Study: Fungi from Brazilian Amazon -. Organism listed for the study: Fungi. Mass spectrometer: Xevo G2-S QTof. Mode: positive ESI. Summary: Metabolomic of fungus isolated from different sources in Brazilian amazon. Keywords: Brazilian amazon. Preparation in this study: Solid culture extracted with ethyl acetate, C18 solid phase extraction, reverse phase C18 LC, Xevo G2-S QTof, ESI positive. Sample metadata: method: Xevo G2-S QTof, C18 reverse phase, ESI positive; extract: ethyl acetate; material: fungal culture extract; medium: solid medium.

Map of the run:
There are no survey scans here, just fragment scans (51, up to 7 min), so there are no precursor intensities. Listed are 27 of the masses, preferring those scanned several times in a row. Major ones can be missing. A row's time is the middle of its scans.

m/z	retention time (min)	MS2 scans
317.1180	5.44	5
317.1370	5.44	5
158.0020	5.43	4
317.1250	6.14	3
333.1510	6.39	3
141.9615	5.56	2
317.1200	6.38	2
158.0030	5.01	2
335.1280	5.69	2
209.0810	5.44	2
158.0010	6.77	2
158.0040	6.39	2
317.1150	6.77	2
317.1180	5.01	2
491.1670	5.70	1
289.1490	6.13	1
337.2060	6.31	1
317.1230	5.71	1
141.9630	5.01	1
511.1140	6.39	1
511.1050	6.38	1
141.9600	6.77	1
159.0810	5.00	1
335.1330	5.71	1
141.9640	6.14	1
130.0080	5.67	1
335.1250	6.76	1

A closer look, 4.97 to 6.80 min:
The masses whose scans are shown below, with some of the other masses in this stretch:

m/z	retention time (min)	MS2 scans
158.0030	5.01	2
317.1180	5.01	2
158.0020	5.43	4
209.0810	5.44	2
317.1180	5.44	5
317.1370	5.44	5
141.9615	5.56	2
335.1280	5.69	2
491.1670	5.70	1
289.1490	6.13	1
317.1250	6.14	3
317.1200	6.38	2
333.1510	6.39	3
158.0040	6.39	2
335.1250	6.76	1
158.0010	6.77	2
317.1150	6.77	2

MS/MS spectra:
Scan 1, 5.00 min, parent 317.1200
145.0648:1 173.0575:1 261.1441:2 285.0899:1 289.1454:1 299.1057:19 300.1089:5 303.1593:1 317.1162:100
Best ion formula, uncertain: C21H17O3+. A better scan would help confirm this. Estimated probability 0.76.
Peak formulas, by exact mass: 317.1162 precursor; 299.1057 C21H15O2+ loss of H2O; 285.0899 C20H13O2+ loss of CH4O; 145.0648 C10H9O+ loss of C11H8O2

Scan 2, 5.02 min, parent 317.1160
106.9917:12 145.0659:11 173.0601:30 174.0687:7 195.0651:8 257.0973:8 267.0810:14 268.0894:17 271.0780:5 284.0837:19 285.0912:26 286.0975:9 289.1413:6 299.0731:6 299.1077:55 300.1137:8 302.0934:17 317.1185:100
Best ion formula, uncertain: C21H17O3+. Estimated probability 0.78.
Peak formulas, by exact mass: 317.1185 precursor; 299.1077 C21H15O2+ loss of H2O; 285.0912 C20H13O2+ loss of CH4O; 271.0780 C19H11O2+ loss of C2H6O; 267.0810 C20H11O+; 257.0973 C19H13O+ loss of C2H4O2; 173.0601 C11H9O2+ loss of C10H8O; 145.0659 C10H9O+ loss of C11H8O2

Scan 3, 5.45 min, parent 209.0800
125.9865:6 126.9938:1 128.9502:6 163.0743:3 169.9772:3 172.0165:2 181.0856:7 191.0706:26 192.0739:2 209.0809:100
C11H13O4+; most likely C11H12O4 as [M+H]+. No structure assigned. Estimated probability 0.82.
Candidates for C11H12O4 [M+H]+, with the chance of each: 6-Methoxymellein, COc1cc(O)c2c(c1)CC(C)OC2=O (0.09); 6,8-dihydroxy-3,4-dimethyl-3,4-dihydroisochromen-1-one, CC1OC(=O)c2c(O)cc(O)cc2C1C (0.05); COc1cc2c(c(O)c1C=O)COCC2 (0.04); not listed (0.82)
Peak formulas, by exact mass: 209.0809 precursor; 191.0706 C11H11O3+ loss of H2O; 181.0856 C10H13O3+ loss of CO; 163.0743 C10H11O2+ loss of CH2O2

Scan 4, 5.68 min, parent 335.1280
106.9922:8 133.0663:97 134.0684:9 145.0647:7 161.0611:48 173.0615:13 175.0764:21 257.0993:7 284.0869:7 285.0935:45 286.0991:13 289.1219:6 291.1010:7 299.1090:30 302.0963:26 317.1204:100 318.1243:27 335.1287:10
C21H19O4+; most likely C21H18O4 as [M+H]+. No structure assigned. Estimated probability 0.79.
Peak formulas, by exact mass: 335.1287 precursor; 317.1204 C21H17O3+ loss of H2O; 299.1090 C21H15O2+ loss of 2 H2O; 291.1010 C19H15O3+ loss of C2H4O; 289.1219 C20H17O2+ loss of CH2O2; 285.0935 C20H13O2+; 175.0764 C11H11O2+ loss of C10H8O2; 173.0615 C11H9O2+ loss of C10H10O2; 161.0611 C10H9O2+ loss of C11H10O2; 145.0647 C10H9O+ loss of C11H10O3; 133.0663 C9H9O+

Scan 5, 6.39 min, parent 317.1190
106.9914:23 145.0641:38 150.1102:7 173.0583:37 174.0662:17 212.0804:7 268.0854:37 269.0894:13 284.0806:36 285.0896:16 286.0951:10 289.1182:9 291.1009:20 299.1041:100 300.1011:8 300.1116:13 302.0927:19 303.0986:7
Reads as metal adduct ion. Estimated probability 0.64.

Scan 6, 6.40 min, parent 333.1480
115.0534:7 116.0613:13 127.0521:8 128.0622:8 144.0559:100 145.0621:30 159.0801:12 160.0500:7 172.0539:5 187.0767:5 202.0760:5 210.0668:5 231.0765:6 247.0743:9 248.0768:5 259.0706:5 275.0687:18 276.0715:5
Likely calcium adduct ion: CaC16H25N2O3+. Estimated probability 0.54.

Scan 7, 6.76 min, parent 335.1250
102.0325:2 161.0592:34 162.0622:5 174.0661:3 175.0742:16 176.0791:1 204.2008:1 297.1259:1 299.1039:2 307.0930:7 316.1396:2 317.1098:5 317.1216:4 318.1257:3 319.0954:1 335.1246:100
Best ion formula, uncertain: C21H19O4+. This ion alone may not settle the call. Estimated probability 0.54.
Peak formulas, by exact mass: 335.1246 precursor; 319.0954 C20H15O4+ loss of CH4; 307.0930 C19H15O4+ loss of C2H4; 299.1039 C21H15O2+ loss of 2 H2O; 175.0742 C11H11O2+ loss of C10H8O2; 161.0592 C10H9O2+ loss of C11H10O2

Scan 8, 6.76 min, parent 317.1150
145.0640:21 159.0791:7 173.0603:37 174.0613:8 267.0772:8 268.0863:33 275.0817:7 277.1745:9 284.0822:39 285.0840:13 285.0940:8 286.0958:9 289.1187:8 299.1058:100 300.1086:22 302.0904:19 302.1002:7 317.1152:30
Reads as metal adduct ion. Estimated probability 0.64.

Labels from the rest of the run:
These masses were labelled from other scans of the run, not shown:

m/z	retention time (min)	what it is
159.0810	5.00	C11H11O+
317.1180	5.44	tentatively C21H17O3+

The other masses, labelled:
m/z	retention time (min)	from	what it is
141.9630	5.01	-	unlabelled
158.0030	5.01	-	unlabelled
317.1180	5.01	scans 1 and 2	tentatively C21H17O3+
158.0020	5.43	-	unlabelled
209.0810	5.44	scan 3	probably C11H12O4 [M+H]+
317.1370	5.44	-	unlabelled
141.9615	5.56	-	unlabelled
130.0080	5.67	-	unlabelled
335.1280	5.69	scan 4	probably C21H18O4 [M+H]+
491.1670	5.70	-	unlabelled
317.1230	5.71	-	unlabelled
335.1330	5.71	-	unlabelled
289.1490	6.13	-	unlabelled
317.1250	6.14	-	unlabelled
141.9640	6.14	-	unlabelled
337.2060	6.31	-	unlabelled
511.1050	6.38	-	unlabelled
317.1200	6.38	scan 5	probably a metal adduct ion
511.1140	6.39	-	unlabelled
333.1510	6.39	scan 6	probably a calcium adduct ion
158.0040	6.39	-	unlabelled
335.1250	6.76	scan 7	tentatively C21H19O4+
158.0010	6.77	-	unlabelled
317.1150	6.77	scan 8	probably a metal adduct ion
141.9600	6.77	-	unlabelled